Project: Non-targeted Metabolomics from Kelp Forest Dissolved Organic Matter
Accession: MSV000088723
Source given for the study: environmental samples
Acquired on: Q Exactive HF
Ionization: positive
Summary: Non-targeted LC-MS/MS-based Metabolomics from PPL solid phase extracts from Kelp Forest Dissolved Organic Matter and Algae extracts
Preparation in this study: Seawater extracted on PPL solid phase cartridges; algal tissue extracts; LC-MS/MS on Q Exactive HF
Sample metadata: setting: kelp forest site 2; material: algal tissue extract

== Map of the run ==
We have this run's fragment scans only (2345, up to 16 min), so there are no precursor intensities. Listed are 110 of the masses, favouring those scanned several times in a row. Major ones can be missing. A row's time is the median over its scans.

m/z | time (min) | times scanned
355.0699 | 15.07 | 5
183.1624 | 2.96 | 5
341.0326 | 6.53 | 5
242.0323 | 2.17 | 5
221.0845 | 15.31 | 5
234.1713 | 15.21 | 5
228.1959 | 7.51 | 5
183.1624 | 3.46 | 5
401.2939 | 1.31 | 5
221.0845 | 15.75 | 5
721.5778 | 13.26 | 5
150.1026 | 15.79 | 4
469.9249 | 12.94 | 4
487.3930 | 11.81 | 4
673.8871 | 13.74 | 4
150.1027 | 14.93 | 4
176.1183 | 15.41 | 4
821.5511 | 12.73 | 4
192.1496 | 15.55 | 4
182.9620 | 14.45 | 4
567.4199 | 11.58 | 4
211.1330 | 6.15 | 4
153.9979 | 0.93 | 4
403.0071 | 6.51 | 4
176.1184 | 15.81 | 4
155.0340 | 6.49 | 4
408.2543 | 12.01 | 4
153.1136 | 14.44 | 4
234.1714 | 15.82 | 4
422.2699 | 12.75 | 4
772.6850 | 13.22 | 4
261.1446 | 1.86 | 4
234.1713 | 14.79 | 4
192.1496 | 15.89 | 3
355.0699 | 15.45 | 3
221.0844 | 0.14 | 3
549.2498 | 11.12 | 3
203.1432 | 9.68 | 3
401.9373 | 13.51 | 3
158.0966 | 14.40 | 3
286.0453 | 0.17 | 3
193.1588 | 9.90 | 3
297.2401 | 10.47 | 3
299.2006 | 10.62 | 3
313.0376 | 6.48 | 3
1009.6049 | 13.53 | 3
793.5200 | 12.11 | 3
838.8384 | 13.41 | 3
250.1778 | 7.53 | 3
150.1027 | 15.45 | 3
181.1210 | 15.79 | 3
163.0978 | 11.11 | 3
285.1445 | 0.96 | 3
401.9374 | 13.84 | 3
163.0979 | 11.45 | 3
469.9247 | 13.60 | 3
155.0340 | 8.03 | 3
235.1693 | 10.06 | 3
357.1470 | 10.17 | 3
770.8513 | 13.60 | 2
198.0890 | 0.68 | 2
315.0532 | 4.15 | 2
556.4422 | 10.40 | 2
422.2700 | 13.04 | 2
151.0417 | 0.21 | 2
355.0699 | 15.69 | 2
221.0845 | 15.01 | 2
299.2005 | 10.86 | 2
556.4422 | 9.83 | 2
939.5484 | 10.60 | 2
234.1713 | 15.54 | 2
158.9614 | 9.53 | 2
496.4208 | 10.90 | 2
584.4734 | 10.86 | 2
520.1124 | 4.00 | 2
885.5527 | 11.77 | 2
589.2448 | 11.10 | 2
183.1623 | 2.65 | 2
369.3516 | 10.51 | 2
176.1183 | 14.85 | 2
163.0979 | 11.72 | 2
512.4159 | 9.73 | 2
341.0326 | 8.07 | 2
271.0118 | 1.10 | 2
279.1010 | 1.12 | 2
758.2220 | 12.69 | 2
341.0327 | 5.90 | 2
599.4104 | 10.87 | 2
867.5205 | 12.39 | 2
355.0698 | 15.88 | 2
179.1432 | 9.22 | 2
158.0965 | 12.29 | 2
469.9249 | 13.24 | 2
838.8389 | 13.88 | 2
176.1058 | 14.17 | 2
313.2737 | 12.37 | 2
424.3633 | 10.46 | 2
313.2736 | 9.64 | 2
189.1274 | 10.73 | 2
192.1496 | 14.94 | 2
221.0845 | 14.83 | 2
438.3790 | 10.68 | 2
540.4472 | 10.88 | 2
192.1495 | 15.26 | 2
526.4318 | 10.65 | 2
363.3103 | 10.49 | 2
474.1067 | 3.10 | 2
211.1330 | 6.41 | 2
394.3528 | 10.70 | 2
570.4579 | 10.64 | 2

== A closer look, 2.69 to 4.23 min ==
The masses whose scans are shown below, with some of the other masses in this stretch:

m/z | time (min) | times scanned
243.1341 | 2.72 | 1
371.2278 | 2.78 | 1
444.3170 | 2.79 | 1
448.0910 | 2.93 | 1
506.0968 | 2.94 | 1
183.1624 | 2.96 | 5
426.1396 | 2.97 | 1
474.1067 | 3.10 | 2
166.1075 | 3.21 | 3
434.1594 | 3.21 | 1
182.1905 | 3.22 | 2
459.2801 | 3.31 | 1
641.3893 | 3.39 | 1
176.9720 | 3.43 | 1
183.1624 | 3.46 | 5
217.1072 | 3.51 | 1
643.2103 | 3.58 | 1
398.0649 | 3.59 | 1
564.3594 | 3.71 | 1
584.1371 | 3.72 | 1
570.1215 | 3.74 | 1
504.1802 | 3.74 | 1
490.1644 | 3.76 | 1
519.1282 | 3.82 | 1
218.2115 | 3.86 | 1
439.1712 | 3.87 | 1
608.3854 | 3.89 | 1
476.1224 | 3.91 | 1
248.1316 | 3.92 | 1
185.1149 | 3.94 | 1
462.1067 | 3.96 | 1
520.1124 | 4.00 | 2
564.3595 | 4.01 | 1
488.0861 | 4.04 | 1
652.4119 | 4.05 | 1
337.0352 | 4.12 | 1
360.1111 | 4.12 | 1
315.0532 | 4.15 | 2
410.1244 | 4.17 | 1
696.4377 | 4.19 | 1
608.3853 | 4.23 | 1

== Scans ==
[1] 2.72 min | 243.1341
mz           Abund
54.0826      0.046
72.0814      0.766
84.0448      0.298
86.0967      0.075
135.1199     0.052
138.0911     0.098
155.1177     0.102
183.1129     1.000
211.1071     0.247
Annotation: Assigned product ions: 183.1129 C9H15N2O2+, 155.1177 C8H15N2O+, 138.0911 C8H12NO+, 86.0967 C5H12N+, 84.0448 C4H6NO+, 72.0814 C4H10N+. Composition C11H19N2O4+; not identified further. Confidence 1.00. Class: Carboxylic acids and derivatives.

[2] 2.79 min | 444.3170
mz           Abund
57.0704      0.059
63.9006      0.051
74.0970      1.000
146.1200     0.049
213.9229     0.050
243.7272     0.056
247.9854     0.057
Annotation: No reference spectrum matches. Formula: undetermined. Fragments with one fitting formula: 74.0970 C4H12N+, 57.0704 C4H9+.

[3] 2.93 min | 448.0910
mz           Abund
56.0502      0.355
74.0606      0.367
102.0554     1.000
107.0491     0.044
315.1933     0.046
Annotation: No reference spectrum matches. Formula: undetermined. Fragments with one fitting formula: 102.0554 C4H8NO2+, 74.0606 C3H8NO+.

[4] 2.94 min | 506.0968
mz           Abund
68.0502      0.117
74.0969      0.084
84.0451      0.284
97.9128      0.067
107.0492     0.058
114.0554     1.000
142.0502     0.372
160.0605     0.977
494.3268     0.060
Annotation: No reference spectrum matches. Ranked ion formulas (unconfirmed): C13H25NNaO18+ 0.25; C19H24NO13S+ 0.10. Fragments with one fitting formula: 142.0502 C6H8NO3+, 114.0554 C5H8NO2+, 107.0492 C7H7O+, 84.0451 C4H6NO+, 74.0969 C4H12N+.

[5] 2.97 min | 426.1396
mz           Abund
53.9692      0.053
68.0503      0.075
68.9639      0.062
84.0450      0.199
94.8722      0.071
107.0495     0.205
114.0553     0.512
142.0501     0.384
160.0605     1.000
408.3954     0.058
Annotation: Assigned ions: 160.0605 C6H10NO4+, 114.0553 C5H8NO2+. Best ion formula, uncertain: C19H24NO10+. Confidence 0.71.

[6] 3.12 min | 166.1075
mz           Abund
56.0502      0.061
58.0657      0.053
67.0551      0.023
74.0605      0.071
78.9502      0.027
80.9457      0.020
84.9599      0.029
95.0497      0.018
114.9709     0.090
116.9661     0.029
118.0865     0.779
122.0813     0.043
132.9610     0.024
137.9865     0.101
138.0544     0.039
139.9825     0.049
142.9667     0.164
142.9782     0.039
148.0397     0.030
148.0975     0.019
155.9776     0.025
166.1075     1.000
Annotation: Fragment formulas: 118.0865 C5H12NO2+, 74.0605 C3H8NO+. Composition C6H16NO4+; not identified further. Confidence 1.00.
Structure candidates for C6H15NO4 [M+H]+, most likely first: 45% 2-hydroxy-N,N-bis(2-hydroxyethyl)ethanamine oxide, [O-][N+](CCO)(CCO)CCO; 55% none of these

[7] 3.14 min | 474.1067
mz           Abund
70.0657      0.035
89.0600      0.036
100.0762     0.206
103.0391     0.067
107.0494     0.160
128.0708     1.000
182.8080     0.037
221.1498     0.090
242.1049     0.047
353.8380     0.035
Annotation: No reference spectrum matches. Formula: undetermined. Fragments with one fitting formula: 128.0708 C6H10NO2+, 107.0494 C7H7O+, 103.0391 C4H7O3+, 100.0762 C5H10NO+.

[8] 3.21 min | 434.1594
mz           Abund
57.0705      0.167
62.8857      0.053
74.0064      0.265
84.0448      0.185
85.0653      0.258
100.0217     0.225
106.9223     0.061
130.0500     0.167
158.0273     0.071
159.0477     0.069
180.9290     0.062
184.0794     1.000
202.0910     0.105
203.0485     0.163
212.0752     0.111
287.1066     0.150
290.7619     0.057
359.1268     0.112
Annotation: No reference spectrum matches. Ranked ion formulas (unconfirmed): C17H28N3O8S+ 0.56. Under C17H28N3O8S+: assigned ions: 184.0794 C9H14NOS+, 85.0653 C5H9O+, 74.0064 C2H4NS+.

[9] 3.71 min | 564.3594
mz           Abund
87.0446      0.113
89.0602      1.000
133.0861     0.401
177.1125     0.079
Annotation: Assigned ions: 177.1125 C8H17O4+, 133.0861 C6H13O3+, 89.0602 C4H9O2+, 87.0446 C4H7O2+. Level 3: C24H50O13 | [M+NH4]+ | dodecaethylene glycol or isomer | OCCOCCOCCOCCOCCOCCOCCOCCOCCOCCOCCOCCO. Compound class: Organic oxygen compounds / Organooxygen compounds.

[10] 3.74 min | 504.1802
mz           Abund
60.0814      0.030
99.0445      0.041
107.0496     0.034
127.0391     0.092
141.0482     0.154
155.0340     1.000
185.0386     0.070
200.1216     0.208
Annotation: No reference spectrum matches. Ranked ion formulas (unconfirmed): C24H30N3O7S+ 0.58. If right, neutral C24H29N3O7S, [M+H]+. Under C24H30N3O7S+: peaks explained: 200.1216 C9H18N3S+, 155.0340 C7H7O4+.

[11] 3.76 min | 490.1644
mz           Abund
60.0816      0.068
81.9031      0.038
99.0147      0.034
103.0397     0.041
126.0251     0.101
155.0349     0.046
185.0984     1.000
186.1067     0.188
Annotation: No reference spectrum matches. Ranked ion formulas (unconfirmed): C23H28N3O7S+ 0.46.

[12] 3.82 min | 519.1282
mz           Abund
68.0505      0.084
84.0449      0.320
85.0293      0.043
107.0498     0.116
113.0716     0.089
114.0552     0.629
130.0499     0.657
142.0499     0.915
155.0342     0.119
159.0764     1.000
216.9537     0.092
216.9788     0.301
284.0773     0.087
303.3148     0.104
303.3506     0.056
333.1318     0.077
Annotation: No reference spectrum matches. Formula: undetermined. Fragments with one fitting formula: 159.0764 C6H11N2O3+, 142.0499 C6H8NO3+, 130.0499 C5H8NO3+, 114.0552 C5H8NO2+, 84.0449 C4H6NO+.

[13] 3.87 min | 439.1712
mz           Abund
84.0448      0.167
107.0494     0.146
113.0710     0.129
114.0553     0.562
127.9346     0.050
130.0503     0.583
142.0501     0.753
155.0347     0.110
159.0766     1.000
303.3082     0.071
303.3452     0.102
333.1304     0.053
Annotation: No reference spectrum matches. Ranked ion formulas (unconfirmed): C20H27N2O9+ 0.74. If right, neutral C20H26N2O9, [M+H]+. Under C20H27N2O9+: assigned product ions: 159.0766 C6H11N2O3+, 142.0501 C6H8NO3+, 130.0503 C5H8NO3+, 114.0553 C5H8NO2+.

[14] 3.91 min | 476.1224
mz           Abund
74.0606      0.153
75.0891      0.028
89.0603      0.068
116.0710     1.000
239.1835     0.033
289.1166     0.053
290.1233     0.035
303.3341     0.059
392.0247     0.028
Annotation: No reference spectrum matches. Formula: undetermined. Fragments with one fitting formula: 116.0710 C5H10NO2+, 89.0603 C4H9O2+, 74.0606 C3H8NO+.

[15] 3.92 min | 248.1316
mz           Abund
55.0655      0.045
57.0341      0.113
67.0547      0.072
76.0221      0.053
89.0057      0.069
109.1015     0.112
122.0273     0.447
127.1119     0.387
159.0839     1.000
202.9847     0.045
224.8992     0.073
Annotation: Assigned ions: 159.0839 C8H15OS+, 127.1119 C8H15O+, 122.0273 C3H8NO2S+, 57.0341 C3H5O+. Likely formula C11H21NO3S ([M+H]+, ion C11H22NO3S+). Confidence 0.99. Class: Carboxylic acids and derivatives.
Structure candidates for C11H21NO3S [M+H]+, most likely first: 10% CCCCCC(=O)CCSCC(N)C(=O)O (in silico); 90% none of these

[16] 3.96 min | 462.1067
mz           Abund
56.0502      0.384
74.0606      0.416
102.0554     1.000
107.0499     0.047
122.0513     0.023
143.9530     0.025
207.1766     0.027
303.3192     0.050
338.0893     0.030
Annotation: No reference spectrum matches. Formula: undetermined. Fragments with one fitting formula: 102.0554 C4H8NO2+, 74.0606 C3H8NO+.

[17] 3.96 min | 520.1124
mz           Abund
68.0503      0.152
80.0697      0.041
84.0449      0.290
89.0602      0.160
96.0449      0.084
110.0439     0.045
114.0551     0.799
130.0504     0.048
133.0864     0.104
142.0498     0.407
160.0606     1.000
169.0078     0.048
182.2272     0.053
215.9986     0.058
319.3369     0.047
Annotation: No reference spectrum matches. Formula: undetermined. Fragments with one fitting formula: 160.0606 C6H10NO4+, 142.0498 C6H8NO3+, 114.0551 C5H8NO2+, 89.0602 C4H9O2+, 84.0449 C4H6NO+.

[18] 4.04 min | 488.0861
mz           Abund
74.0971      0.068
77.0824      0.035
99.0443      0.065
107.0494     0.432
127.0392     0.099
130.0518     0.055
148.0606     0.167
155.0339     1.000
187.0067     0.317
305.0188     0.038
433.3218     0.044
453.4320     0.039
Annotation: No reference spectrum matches. Formula: undetermined. Fragments with one fitting formula: 148.0606 C5H10NO4+, 127.0392 C6H7O3+, 107.0494 C7H7O+, 99.0443 C5H7O2+, 74.0971 C4H12N+.

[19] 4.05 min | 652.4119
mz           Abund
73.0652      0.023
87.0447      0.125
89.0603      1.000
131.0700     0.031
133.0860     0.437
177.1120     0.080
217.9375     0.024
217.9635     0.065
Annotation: Fragment formulas: 177.1120 C8H17O4+, 133.0860 C6H13O3+, 131.0700 C6H11O3+, 89.0603 C4H9O2+, 87.0447 C4H7O2+, 73.0652 C4H9O+. Formula C28H58O15, ion [M+NH4]+. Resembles HO-PEG14-OH (OCCOCCOCCOCCOCCOCCOCCOCCOCCOCCOCCOCCOCCOCCO) but not peak for peak; possibly an isomer.

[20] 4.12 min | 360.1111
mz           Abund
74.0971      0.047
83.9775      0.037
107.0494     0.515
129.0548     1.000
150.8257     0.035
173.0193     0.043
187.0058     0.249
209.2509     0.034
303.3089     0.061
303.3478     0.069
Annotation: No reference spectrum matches. Ranked ion formulas (unconfirmed): C18H19ClN3O3+ 0.40. Fragments with one fitting formula: 129.0548 C6H9O3+, 107.0494 C7H7O+.

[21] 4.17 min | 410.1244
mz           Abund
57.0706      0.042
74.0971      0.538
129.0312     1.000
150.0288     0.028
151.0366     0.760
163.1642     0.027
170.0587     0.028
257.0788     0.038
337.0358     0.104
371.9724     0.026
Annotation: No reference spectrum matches. Ranked ion formulas (unconfirmed): C17H25NNaO7S+ 0.49. Fragments with one fitting formula: 74.0971 C4H12N+.

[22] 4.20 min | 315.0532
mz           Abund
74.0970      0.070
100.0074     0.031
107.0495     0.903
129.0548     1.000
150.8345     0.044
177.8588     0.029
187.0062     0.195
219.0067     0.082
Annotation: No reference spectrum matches. Ranked ion formulas (unconfirmed): C16H12ClN2O3+ 0.58. If right, neutral C16H11ClN2O3, [M+H]+. Fragments with one fitting formula: 129.0548 C6H9O3+, 107.0495 C7H7O+, 74.0970 C4H12N+.

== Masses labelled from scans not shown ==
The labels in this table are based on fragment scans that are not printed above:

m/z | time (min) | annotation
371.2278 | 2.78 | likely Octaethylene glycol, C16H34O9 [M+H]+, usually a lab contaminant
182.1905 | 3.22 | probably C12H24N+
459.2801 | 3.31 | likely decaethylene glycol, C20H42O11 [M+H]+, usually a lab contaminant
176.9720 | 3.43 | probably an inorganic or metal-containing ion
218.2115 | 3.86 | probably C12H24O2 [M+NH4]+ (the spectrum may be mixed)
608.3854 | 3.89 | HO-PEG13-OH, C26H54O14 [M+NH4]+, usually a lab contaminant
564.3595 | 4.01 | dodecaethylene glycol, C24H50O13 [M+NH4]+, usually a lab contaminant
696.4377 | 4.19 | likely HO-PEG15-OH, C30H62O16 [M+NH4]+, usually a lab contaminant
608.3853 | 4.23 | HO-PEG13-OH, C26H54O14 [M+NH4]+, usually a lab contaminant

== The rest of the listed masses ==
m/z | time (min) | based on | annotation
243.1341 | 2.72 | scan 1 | C11H19N2O4+
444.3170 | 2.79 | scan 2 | unassigned
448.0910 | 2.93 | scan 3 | unassigned
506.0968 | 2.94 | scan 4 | unassigned
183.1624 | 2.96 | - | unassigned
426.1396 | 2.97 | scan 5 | tentatively C19H24NO10+
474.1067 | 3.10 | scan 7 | unassigned
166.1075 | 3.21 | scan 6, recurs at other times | C6H16NO4+ (perhaps background, or a peak's tail)
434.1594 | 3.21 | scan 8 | unassigned
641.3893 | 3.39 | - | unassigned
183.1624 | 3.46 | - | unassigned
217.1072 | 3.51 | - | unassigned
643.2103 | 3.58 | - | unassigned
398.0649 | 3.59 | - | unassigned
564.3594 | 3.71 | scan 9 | tentatively dodecaethylene glycol or an isomer, C24H50O13 [M+NH4]+, usually a lab contaminant
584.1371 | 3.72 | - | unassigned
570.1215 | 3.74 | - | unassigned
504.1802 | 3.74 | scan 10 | unassigned
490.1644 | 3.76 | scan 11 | unassigned
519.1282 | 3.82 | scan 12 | unassigned
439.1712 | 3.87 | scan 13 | unassigned
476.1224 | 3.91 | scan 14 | unassigned
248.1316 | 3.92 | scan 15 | probably C11H21NO3S [M+H]+
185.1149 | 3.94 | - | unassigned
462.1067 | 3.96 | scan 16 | unassigned
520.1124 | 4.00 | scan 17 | unassigned
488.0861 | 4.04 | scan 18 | unassigned
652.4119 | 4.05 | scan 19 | tentatively HO-PEG14-OH or an isomer, C28H58O15 [M+NH4]+, usually a lab contaminant
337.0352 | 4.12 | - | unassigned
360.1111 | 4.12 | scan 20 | unassigned
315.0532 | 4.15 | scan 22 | unassigned
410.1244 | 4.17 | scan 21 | unassigned